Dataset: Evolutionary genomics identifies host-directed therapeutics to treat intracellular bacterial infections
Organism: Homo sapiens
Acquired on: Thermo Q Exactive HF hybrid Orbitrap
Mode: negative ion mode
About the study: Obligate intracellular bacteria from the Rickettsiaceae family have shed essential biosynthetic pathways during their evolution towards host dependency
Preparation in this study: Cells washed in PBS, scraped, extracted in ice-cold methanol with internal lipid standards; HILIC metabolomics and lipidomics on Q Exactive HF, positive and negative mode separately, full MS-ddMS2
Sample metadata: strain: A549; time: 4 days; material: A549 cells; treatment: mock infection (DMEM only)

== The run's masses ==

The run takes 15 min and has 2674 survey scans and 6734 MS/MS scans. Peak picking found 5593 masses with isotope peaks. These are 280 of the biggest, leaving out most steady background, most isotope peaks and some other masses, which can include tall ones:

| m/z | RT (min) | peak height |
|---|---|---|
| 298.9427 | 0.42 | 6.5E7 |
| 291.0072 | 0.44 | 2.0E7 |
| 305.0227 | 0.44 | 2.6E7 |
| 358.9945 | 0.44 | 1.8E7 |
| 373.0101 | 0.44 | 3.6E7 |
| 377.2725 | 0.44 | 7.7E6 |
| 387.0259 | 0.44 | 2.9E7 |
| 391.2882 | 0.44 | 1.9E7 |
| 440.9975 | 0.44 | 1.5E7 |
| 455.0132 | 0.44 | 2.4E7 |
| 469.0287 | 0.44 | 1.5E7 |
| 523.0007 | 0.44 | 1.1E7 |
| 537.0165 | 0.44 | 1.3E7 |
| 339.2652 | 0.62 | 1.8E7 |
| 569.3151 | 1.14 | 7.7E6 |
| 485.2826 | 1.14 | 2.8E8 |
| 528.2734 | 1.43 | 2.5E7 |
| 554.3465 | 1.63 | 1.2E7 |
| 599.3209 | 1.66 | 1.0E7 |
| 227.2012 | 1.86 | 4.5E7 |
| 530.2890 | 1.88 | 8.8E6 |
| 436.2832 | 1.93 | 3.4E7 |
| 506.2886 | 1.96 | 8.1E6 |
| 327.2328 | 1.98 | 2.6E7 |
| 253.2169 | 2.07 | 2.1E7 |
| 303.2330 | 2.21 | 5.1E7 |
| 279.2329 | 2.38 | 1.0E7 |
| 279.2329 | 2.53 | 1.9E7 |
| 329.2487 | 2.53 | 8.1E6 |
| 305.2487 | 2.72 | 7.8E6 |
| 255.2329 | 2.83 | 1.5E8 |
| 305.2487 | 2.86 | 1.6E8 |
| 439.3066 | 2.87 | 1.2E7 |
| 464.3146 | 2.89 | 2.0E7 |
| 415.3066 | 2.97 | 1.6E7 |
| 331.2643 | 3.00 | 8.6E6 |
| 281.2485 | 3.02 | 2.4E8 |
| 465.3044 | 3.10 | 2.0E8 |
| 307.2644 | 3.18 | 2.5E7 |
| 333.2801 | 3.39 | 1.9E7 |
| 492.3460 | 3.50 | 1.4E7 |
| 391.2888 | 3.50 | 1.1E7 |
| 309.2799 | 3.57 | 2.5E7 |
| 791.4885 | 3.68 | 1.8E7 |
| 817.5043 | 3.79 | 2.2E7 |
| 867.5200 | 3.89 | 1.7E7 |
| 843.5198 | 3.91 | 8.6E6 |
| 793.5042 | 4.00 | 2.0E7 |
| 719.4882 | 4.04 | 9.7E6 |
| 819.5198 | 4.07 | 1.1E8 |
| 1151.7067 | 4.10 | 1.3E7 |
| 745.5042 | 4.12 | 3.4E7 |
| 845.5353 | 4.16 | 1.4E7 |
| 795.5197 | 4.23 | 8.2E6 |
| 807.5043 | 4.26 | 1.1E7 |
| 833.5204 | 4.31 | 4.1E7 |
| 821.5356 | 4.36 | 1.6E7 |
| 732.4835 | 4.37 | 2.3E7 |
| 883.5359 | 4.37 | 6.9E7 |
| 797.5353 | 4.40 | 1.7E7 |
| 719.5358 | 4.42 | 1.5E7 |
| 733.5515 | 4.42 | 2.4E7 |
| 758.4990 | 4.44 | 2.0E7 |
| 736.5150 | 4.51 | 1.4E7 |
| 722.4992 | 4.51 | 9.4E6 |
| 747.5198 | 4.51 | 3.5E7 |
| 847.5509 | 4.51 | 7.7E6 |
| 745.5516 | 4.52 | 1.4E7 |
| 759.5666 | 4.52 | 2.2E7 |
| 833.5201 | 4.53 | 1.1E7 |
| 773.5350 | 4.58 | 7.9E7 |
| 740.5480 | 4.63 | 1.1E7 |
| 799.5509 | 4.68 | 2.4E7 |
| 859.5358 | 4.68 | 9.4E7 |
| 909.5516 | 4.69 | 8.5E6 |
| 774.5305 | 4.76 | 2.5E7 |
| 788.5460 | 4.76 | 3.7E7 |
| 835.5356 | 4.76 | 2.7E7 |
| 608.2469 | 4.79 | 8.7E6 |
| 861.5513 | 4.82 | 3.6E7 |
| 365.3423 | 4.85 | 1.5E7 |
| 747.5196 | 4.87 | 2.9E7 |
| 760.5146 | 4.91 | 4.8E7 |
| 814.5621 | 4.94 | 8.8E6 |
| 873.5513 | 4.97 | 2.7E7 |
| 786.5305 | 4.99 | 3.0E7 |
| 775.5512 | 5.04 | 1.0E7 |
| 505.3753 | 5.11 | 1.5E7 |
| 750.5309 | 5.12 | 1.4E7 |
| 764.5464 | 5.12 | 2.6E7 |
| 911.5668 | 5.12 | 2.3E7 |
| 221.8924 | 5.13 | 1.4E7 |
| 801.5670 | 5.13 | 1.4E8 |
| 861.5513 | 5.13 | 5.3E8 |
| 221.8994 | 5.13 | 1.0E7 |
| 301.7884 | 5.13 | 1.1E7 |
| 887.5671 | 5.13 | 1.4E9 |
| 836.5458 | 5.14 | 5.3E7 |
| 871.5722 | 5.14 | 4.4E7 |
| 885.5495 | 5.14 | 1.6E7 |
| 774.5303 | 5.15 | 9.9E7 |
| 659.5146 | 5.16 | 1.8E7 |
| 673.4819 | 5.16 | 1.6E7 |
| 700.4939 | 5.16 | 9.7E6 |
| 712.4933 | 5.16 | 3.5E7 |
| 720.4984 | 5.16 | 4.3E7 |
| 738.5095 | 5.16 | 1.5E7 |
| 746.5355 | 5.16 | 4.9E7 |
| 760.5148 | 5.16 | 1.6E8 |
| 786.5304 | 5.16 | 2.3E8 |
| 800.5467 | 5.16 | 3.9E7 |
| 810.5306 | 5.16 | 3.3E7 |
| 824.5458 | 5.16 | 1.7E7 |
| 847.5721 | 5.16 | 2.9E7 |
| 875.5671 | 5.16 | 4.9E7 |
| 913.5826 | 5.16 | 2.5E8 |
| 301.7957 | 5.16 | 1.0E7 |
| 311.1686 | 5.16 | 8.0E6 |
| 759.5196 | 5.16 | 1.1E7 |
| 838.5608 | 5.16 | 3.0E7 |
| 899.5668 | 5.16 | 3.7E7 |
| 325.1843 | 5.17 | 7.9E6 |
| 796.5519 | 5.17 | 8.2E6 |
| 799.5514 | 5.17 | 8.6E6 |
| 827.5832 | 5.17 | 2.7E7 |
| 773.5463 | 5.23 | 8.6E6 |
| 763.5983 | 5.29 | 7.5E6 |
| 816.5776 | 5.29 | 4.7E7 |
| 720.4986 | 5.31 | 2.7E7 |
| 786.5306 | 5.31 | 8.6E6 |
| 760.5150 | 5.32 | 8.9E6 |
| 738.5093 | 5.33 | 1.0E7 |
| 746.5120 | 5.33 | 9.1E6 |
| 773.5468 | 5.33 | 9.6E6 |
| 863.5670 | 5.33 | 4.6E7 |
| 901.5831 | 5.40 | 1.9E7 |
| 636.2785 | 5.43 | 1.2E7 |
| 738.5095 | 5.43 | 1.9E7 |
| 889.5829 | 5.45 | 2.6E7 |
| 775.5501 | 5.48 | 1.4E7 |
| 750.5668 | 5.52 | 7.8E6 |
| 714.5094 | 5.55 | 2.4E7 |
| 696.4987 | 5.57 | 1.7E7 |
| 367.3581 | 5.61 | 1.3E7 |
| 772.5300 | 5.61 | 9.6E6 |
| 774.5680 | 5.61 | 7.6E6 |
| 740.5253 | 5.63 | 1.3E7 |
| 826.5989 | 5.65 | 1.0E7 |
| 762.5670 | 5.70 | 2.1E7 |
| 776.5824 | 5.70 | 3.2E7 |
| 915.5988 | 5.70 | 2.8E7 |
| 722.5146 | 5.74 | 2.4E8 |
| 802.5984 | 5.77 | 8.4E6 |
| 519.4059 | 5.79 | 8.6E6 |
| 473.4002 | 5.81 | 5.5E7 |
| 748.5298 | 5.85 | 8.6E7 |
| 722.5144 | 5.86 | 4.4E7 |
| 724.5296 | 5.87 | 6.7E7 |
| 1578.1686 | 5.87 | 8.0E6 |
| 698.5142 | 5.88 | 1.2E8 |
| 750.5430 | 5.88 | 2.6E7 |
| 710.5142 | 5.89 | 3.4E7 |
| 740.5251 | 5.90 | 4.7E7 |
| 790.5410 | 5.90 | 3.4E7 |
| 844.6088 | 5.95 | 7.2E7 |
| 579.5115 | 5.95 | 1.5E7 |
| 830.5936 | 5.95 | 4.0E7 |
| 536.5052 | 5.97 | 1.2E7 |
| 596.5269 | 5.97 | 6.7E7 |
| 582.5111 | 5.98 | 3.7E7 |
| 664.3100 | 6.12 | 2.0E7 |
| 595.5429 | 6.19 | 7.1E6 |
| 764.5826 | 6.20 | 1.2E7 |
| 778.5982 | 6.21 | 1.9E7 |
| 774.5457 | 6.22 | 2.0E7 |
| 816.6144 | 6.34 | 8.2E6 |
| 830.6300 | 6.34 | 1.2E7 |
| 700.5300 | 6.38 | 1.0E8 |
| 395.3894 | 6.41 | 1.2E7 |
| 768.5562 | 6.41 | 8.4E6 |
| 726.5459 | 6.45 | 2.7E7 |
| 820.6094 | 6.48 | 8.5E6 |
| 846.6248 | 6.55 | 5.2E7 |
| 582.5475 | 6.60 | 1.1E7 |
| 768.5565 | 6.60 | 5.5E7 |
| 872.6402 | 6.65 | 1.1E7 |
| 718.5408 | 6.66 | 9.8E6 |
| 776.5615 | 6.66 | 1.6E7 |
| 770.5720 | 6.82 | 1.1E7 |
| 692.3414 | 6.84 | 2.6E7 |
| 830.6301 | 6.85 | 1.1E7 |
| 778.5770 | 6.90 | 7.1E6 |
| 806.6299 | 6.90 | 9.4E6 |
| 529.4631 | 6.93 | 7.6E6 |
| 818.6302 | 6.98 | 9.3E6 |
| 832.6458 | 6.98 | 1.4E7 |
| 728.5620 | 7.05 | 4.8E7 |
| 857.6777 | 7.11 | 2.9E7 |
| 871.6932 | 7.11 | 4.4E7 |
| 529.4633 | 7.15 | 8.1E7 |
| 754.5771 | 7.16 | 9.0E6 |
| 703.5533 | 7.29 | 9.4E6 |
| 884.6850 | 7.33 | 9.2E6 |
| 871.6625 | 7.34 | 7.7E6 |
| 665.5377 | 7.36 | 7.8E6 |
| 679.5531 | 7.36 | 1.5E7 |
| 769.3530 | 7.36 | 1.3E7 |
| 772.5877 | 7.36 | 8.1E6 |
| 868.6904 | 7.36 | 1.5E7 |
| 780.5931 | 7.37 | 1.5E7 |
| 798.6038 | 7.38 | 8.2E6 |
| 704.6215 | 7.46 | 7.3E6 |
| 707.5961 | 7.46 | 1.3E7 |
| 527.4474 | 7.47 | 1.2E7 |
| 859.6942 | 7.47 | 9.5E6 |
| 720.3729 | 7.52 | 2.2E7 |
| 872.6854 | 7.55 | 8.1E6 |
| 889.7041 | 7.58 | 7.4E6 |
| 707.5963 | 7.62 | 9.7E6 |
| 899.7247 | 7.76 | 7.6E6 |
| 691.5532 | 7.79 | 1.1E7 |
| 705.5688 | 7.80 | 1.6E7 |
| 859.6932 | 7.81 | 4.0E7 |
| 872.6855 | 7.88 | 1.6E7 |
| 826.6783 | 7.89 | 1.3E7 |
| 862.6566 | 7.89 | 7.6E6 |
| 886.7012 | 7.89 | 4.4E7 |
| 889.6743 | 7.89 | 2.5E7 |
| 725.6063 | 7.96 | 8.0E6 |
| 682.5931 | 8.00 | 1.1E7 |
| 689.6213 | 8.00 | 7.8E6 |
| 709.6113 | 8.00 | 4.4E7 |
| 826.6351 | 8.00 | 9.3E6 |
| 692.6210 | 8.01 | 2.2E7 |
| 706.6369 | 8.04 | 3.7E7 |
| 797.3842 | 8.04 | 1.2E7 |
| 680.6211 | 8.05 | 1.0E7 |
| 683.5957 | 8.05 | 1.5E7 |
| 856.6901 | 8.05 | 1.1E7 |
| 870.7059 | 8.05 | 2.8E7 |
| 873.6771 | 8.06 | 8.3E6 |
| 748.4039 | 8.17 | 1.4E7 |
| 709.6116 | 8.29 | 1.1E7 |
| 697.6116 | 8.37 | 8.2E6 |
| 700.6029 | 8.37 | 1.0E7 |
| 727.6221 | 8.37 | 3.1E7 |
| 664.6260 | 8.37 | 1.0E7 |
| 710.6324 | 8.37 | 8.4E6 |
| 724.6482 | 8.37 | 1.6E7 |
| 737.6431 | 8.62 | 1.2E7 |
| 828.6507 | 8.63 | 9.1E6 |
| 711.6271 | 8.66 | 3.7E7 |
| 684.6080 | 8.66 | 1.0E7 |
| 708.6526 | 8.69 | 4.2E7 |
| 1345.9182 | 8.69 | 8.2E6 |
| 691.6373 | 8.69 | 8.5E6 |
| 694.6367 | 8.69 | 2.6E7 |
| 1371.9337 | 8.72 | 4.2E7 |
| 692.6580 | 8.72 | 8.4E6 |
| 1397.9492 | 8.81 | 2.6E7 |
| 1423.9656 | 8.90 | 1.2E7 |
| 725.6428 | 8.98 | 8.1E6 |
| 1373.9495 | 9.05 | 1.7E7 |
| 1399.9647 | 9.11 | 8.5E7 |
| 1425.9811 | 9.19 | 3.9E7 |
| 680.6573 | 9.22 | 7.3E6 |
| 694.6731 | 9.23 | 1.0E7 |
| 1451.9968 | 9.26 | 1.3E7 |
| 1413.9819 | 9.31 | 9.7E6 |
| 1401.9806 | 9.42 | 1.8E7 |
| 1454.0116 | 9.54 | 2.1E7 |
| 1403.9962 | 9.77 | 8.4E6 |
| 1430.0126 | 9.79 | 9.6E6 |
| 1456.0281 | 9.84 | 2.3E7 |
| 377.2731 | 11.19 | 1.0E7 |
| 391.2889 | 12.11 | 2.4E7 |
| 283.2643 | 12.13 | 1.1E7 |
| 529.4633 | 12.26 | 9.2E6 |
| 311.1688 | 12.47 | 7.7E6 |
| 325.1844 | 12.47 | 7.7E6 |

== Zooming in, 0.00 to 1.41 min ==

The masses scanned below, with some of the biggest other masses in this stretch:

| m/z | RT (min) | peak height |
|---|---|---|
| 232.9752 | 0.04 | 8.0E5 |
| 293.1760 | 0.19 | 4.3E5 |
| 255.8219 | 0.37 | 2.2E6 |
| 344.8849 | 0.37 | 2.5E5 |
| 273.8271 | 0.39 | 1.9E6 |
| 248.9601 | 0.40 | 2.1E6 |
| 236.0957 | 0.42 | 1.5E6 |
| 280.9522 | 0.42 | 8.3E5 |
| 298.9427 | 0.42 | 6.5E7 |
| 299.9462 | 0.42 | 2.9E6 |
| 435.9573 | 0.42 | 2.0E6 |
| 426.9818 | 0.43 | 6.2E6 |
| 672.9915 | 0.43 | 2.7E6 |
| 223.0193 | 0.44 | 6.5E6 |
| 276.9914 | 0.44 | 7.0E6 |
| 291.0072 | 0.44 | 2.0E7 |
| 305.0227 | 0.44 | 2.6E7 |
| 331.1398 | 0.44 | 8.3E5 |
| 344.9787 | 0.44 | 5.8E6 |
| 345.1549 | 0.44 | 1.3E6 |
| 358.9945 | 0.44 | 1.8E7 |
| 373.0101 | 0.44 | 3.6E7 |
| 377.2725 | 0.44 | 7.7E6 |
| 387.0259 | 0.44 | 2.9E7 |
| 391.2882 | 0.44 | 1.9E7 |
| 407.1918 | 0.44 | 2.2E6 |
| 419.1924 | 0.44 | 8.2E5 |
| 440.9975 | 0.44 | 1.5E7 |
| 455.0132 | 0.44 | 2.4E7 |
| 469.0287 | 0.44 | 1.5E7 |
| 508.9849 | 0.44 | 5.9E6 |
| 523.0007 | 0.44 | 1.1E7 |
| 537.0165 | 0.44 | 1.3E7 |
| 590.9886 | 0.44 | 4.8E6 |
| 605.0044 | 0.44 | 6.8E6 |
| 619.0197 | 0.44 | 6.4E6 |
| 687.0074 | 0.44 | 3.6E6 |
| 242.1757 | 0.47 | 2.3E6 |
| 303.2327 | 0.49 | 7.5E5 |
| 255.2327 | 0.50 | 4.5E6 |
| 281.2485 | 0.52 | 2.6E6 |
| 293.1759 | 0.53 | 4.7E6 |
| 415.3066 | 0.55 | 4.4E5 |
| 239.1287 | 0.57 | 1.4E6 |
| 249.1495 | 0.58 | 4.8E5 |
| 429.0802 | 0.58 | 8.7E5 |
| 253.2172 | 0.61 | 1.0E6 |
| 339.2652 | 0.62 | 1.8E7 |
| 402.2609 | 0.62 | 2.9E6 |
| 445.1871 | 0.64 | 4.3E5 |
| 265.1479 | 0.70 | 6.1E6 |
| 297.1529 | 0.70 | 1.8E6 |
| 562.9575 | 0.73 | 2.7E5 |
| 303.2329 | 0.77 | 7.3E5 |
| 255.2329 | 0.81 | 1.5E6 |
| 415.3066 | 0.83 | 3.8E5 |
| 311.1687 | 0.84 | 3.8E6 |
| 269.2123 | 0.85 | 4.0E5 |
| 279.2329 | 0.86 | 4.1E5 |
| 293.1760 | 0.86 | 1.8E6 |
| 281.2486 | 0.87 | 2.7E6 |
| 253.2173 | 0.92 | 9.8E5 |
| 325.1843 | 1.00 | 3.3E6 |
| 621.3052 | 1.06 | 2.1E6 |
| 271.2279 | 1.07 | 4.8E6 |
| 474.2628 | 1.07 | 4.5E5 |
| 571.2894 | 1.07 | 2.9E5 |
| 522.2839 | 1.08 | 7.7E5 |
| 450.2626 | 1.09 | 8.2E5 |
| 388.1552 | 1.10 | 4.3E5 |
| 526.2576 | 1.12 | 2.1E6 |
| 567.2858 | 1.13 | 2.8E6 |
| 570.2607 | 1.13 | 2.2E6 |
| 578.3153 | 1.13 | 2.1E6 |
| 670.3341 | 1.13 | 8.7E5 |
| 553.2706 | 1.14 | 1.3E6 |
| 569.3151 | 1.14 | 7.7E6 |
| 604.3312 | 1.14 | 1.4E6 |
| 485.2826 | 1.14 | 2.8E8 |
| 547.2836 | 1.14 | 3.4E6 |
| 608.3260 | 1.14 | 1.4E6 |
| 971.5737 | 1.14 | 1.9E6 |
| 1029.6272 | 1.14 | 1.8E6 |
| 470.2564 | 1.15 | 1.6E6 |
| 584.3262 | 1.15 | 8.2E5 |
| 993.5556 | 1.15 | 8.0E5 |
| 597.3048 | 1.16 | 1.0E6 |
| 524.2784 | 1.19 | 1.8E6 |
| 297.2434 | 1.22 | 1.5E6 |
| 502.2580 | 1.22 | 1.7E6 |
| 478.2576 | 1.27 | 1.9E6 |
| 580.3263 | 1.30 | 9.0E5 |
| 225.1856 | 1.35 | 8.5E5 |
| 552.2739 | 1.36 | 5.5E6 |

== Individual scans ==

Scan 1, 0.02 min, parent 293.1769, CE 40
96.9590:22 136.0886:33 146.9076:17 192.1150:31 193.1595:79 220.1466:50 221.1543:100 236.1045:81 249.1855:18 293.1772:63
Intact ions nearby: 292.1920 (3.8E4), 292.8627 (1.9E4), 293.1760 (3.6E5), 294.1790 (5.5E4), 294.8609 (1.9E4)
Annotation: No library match. Tentative formulas, best first: C17H25O4-, score 0.76. If C17H25O4-: assigned product ions: 249.1855 C16H25O2-, 221.1543 C14H21O2-, 193.1595 C13H21O-. Mass differences fit CO2 to 249.1855.

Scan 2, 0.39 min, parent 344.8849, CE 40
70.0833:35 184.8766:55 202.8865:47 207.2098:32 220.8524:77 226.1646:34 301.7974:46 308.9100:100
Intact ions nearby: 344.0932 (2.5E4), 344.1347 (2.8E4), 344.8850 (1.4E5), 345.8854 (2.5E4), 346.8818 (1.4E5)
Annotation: Reads as inorganic or metal-containing ion.

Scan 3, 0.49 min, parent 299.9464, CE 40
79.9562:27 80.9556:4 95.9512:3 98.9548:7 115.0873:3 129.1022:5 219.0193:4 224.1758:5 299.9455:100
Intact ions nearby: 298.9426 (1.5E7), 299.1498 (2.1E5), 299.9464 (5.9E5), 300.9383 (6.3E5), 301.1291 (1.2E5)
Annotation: Reads as inorganic or metal-containing ion.

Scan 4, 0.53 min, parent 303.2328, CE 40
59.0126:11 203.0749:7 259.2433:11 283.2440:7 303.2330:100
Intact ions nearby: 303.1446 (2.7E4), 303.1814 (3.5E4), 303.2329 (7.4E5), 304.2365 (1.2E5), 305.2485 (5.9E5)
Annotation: Ion formula probably C20H31O2-. This scan alone may not settle the call.

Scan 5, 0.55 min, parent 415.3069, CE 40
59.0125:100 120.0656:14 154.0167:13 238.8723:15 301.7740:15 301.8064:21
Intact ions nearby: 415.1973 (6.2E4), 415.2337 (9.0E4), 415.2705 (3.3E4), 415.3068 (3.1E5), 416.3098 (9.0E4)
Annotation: Ion formula probably C23H43O6-. This scan alone may not settle the call.

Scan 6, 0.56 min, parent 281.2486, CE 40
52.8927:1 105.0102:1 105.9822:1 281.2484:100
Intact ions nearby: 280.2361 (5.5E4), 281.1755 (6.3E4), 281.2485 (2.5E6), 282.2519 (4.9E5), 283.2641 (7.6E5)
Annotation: Ion formula probably C18H33O2-. This scan alone may not settle the call.

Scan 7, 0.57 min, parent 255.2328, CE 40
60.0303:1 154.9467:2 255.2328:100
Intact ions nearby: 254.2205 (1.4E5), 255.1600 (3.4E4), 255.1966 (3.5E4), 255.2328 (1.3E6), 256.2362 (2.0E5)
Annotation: Ion formula probably C16H31O2-. This scan alone may not settle the call.

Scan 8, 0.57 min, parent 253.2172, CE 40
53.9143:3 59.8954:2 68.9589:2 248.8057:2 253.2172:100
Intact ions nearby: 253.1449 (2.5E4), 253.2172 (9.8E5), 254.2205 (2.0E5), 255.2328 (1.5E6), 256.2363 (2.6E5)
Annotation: Ion formula probably C16H29O2-. This scan alone may not settle the call.

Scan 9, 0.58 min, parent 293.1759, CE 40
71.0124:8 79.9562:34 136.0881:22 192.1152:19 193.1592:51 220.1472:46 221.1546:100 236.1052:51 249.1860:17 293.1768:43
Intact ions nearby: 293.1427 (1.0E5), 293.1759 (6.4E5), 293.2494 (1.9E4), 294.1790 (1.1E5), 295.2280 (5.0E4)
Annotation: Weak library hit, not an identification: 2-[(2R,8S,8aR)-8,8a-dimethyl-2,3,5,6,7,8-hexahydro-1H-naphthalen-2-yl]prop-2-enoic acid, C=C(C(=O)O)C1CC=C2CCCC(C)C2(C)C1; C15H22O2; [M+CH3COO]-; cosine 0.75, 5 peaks. Tentative formulas, best first: C17H25O4-, score 0.82. If C17H25O4-: assigned product ions: 249.1860 C16H25O2-, 221.1546 C14H21O2-, 193.1592 C13H21O-. Mass differences fit CO2 to 249.1860.

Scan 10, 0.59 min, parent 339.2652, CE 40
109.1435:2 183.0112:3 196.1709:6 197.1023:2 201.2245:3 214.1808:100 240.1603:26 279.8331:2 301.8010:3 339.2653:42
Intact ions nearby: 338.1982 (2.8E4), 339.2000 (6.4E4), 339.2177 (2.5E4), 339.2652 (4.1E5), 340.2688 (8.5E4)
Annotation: [M-H]- of C19H36N2O3; probably CUDA (internal standard), O=C(O)CCCCCCCCCCCNC(=O)NC1CCCCC1 or a near isomer.
Peak assignments: m/z 339.2653 precursor; m/z 240.1603 C13H22NO3- loss of C6H13N; m/z 214.1808 C12H24NO2-; m/z 196.1709 C12H22NO-

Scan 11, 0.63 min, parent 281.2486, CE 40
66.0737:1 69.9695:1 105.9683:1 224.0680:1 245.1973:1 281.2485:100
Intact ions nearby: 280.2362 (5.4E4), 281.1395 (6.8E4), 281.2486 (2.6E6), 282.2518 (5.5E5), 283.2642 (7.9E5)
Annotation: Ion formula probably C18H33O2-. This scan alone may not settle the call.

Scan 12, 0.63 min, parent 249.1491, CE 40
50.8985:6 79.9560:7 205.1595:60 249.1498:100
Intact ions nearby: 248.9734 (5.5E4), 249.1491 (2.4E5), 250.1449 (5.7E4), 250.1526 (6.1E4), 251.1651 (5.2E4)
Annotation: Ion formula probably C15H21O3-. This scan alone may not settle the call.
Peak assignments: m/z 249.1498 precursor; m/z 205.1595 C14H21O- loss of CO2

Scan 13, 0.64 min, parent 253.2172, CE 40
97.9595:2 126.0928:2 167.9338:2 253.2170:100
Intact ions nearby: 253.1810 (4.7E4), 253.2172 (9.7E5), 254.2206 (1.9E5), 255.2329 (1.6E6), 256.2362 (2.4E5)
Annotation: The ion is C16H29O2-. This scan alone may not settle the call.

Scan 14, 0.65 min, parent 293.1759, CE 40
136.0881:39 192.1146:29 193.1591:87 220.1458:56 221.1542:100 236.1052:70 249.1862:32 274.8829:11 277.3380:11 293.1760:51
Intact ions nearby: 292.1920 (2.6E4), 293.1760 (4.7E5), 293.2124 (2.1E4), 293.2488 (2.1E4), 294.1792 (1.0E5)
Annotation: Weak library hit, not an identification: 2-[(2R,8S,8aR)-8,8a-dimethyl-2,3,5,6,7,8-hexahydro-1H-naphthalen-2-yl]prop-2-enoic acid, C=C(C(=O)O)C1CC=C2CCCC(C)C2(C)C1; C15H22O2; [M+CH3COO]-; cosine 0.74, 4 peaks. Tentative formulas, best first: C17H25O4-, score 0.69. If C17H25O4-: fragments: 249.1862 C16H25O2-, 221.1542 C14H21O2-, 193.1591 C13H21O-. Mass differences fit CO2 to 249.1862.

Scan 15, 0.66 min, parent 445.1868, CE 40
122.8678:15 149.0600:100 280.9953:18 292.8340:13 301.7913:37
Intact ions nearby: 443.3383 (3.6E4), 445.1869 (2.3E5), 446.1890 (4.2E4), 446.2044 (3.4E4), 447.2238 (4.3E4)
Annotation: The ion is C24H29O8-. This scan alone may not settle the call.
Peak assignments: m/z 149.0600 C9H9O2-

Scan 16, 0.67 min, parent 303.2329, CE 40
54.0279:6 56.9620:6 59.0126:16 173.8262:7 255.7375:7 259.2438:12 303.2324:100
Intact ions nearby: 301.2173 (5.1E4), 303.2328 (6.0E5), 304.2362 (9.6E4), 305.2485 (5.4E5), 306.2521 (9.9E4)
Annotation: The ion is C20H31O2-. This scan alone may not settle the call.

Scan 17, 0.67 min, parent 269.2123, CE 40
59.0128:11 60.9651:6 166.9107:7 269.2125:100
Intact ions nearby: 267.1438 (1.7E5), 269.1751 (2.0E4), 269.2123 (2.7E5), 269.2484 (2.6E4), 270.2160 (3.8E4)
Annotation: Ion formula probably C16H29O3-. This scan alone may not settle the call.

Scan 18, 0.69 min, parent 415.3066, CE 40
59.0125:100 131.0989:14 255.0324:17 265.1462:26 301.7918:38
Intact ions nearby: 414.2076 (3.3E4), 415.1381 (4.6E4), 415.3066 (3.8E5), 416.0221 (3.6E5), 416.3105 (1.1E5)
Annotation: Ion formula probably C23H43O6-. This scan alone may not settle the call.

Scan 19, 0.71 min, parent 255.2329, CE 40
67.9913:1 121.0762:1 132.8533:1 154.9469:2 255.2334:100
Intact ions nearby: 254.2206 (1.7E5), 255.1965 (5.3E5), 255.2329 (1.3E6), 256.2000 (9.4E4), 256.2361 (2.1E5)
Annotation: Ion formula probably C16H31O2-. This scan alone may not settle the call.

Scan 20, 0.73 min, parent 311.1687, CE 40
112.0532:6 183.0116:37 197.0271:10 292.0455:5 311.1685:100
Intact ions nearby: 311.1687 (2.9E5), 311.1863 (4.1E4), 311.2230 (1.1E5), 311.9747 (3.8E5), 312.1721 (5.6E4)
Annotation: Tentatively C11-LAS, CCCCCCC(CCCC)c1ccc(S(=O)(=O)O)cc1 or a related isomer (C17H28O3S, [M-H]-).
Peak assignments: m/z 311.1685 precursor; m/z 197.0271 C9H9O3S-; m/z 183.0116 C8H7O3S-

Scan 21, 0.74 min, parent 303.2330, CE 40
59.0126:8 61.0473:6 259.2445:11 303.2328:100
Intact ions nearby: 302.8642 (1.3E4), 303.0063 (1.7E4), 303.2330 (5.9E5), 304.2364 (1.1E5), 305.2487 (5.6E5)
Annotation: Ion formula probably C20H31O2-. This scan alone may not settle the call.

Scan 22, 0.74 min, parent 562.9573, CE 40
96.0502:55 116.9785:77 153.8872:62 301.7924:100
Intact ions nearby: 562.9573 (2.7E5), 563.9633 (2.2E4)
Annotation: Reads as inorganic or metal-containing ion.

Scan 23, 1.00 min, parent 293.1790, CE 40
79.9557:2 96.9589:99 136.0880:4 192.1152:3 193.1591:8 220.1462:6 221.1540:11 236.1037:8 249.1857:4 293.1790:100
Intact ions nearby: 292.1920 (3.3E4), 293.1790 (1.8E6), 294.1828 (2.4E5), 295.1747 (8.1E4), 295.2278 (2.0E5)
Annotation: The ion is C14H29O4S-. This scan alone may not settle the call.

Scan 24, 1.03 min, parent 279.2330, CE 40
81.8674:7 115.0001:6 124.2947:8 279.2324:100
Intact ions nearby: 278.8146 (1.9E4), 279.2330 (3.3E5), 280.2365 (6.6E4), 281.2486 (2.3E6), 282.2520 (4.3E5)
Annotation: Ion formula probably C18H31O2-. This scan alone may not settle the call.

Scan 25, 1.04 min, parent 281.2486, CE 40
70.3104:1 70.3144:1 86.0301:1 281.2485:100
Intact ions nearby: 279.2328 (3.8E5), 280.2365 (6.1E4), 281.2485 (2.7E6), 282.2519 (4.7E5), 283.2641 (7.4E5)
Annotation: Ion formula probably C18H33O2-. This scan alone may not settle the call.

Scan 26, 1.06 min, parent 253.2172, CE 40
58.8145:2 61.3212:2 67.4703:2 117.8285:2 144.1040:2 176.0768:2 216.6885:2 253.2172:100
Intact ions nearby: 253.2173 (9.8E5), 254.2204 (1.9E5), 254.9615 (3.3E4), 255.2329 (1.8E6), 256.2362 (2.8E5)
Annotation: Ion formula probably C16H29O2-. This scan alone may not settle the call.

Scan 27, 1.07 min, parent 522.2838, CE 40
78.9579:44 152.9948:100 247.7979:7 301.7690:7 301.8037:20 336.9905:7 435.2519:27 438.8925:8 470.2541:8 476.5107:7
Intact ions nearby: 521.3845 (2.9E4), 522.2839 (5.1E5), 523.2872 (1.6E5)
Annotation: Likely the lipid LPS 18:1 (C24H46NO9P, [M-H]-). This scan alone may not settle the call.
Peak assignments: m/z 435.2519 C21H40O7P- loss of C3H5NO2; m/z 152.9948 C3H6O5P-

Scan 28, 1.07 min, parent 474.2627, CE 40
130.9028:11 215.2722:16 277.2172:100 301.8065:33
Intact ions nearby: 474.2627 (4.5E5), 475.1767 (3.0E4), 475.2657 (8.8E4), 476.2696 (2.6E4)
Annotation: Likely the lipid LPE 18:3 (C23H42NO7P, [M-H]-). This scan alone may not settle the call.
Peak assignments: m/z 277.2172 C18H29O2-

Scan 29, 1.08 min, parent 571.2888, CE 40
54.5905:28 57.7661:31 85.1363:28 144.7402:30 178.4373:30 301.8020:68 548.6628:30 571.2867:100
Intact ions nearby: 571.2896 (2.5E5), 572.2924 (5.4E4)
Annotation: The ion is C25H48O12P-. This scan alone may not settle the call. Much of the strong signal is not assigned to this ion.

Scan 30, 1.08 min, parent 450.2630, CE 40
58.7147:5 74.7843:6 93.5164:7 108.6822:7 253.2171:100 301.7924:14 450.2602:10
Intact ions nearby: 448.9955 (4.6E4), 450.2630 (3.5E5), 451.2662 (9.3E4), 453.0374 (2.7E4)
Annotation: Likely formula C21H42NO7P ([M-H]-, ion C21H41NO7P-).
Peak assignments: m/z 450.2602 precursor; m/z 253.2171 C16H29O2-

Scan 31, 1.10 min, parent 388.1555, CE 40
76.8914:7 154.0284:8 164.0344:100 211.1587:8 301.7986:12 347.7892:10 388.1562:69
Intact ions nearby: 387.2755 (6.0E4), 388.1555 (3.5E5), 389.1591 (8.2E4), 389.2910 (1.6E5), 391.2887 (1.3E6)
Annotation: Ion formula probably C24H22NO4-. This scan alone may not settle the call.
Peak assignments: m/z 388.1562 precursor; m/z 164.0344 C8H6NO3-

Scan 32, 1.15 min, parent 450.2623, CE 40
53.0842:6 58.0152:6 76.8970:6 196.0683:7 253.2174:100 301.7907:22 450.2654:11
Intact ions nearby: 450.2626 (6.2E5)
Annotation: Likely formula C21H42NO7P ([M-H]-, ion C21H41NO7P-). This scan alone may not settle the call.
Peak assignments: m/z 450.2654 precursor; m/z 253.2174 C16H29O2-

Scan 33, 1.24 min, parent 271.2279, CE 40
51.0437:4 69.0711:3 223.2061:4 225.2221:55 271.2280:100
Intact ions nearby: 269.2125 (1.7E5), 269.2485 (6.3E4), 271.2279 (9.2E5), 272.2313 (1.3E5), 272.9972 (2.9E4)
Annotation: The ion is C16H31O3-. Class: Fatty Acyls.
Peak assignments: m/z 271.2280 precursor; m/z 225.2221 C15H29O- loss of CH2O2; m/z 223.2061 C15H27O- loss of CH4O2; m/z 69.0711 C5H9-

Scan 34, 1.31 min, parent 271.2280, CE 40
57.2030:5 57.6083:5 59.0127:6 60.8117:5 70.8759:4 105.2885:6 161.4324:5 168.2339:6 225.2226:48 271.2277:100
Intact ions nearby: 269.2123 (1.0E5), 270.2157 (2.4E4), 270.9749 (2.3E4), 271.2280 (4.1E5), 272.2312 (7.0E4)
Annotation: The ion is C16H31O3-. Class: Fatty Acyls.
Peak assignments: m/z 271.2277 precursor; m/z 225.2226 C15H29O- loss of CH2O2

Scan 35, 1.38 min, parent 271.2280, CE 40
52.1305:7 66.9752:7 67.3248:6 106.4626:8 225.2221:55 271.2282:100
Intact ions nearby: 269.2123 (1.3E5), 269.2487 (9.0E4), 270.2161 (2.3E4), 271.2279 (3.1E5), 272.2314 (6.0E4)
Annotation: The ion is C16H31O3-. Class: Fatty Acyls. This scan alone may not settle the call.
Peak assignments: m/z 271.2282 precursor; m/z 225.2221 C15H29O- loss of CH2O2

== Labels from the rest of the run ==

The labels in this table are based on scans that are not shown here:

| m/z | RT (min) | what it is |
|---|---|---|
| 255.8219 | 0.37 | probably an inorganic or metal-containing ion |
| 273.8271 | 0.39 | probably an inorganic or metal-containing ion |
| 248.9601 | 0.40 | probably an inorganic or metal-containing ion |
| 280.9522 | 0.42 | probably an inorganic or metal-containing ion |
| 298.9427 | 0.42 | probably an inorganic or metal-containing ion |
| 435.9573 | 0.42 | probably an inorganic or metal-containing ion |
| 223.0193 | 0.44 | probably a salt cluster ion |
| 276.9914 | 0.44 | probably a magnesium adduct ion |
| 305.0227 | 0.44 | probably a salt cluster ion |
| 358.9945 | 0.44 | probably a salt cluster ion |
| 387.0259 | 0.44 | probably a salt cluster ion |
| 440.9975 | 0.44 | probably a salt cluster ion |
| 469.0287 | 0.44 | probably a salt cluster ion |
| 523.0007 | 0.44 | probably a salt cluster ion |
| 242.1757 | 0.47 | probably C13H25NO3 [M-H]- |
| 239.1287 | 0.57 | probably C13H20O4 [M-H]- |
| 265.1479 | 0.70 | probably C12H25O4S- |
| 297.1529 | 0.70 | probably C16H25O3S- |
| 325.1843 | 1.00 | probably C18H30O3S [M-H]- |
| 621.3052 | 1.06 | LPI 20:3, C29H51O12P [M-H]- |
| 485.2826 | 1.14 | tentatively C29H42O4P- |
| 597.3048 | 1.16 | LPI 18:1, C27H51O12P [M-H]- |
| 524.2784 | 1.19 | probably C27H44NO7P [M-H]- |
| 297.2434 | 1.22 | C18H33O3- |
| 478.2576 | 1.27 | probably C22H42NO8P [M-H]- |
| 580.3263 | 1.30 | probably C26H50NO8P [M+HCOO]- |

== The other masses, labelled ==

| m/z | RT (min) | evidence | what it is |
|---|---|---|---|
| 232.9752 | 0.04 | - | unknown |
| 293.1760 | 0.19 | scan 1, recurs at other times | unknown (perhaps background, or a peak's tail) |
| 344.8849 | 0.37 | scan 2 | probably an inorganic or metal-containing ion |
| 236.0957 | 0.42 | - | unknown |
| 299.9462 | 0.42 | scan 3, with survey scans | probably an isotope peak of 298.9427 |
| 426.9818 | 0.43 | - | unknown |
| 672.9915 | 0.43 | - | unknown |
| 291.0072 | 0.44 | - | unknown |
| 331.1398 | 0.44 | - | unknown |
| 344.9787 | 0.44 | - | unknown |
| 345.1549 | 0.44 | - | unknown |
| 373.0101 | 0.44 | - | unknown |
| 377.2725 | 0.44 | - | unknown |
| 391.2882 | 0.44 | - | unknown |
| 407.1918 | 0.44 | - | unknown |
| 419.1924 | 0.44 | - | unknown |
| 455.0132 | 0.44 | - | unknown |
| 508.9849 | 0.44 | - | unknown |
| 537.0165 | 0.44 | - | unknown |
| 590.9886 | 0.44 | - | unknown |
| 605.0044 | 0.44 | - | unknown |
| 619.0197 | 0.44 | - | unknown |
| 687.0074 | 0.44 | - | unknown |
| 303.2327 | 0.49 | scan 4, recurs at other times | tentatively C20H31O2- (perhaps background, or a peak's tail) |
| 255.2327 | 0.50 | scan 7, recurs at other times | tentatively C16H31O2- (perhaps background, or a peak's tail) |
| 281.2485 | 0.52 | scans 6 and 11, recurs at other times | tentatively C18H33O2- (perhaps background, or a peak's tail) |
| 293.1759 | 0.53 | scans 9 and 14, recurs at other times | unknown (perhaps background, or a peak's tail) |
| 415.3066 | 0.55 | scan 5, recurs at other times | tentatively C23H43O6- (perhaps background, or a peak's tail) |
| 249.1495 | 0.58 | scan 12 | tentatively C15H21O3- |
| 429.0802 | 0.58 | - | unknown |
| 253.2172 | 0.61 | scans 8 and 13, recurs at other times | tentatively C16H29O2- (perhaps background, or a peak's tail) |
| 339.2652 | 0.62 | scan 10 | likely CUDA (internal standard) or an isomer, C19H36N2O3 [M-H]-, often an added standard |
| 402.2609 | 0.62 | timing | probably [M+NO3]- of the molecule that gives 339.2652 (likely CUDA (internal standard) or an isomer), often an added standard |
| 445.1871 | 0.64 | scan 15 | probably C24H29O8- |
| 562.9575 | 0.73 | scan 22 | probably an inorganic or metal-containing ion |
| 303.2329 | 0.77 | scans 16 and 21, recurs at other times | probably C20H31O2- (perhaps background, or a peak's tail) |
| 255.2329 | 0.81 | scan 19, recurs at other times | tentatively C16H31O2- (perhaps background, or a peak's tail) |
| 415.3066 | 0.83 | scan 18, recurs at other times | tentatively C23H43O6- (perhaps background, or a peak's tail) |
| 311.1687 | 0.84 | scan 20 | tentatively C11-LAS or an isomer, C17H28O3S [M-H]-, usually a lab contaminant |
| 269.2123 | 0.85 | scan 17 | tentatively C16H29O3- |
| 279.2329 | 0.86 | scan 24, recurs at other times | tentatively C18H31O2- (perhaps background, or a peak's tail) |
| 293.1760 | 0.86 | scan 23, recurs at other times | probably C14H29O4S- (perhaps background, or a peak's tail) |
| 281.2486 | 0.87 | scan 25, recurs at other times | tentatively C18H33O2- (perhaps background, or a peak's tail) |
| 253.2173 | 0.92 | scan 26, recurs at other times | tentatively C16H29O2- (perhaps background, or a peak's tail) |
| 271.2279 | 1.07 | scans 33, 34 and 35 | C16H31O3- |
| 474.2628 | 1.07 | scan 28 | likely LPE 18:3, C23H42NO7P [M-H]- |
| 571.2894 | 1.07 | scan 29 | probably C25H48O12P- (the spectrum may be mixed) |
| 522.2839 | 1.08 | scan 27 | likely LPS 18:1, C24H46NO9P [M-H]- |
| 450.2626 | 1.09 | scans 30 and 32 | probably C21H42NO7P [M-H]- |
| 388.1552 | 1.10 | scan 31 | tentatively C24H22NO4- |
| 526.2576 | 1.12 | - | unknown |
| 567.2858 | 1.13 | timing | probably [M-H+CH3COONa]- of the molecule that gives 485.2826 (tentatively C29H43O4P) |
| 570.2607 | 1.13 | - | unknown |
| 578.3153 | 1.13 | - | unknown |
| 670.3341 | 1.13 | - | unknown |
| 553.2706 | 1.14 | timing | probably [M-H+HCOONa]- of the molecule that gives 485.2826 (tentatively C29H43O4P) |
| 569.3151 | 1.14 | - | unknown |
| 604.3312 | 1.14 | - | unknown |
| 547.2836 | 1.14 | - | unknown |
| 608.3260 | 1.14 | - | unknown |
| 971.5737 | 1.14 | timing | probably [2M-H]- of the molecule that gives 485.2826 (tentatively C29H43O4P) |
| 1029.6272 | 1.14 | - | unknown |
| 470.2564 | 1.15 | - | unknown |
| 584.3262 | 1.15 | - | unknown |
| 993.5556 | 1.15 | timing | probably [2M+Na-2H]- of the molecule that gives 485.2826 (tentatively C29H43O4P) |
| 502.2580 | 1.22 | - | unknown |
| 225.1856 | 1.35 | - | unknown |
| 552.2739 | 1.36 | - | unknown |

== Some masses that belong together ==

- At 0.62 min, 2 masses probably come from one molecule, likely CUDA (internal standard) or an isomer (C19H36N2O3), often an added standard: 339.2652 [M-H]- and 402.2609 [M+NO3]-.
- At 1.14 min, 5 masses probably come from one molecule, C29H43O4P: 485.2826 [M-H]-, 553.2706 [M-H+HCOONa]-, 567.2858 [M-H+CH3COONa]-, 971.5737 [2M-H]- and 993.5556 [2M+Na-2H]-.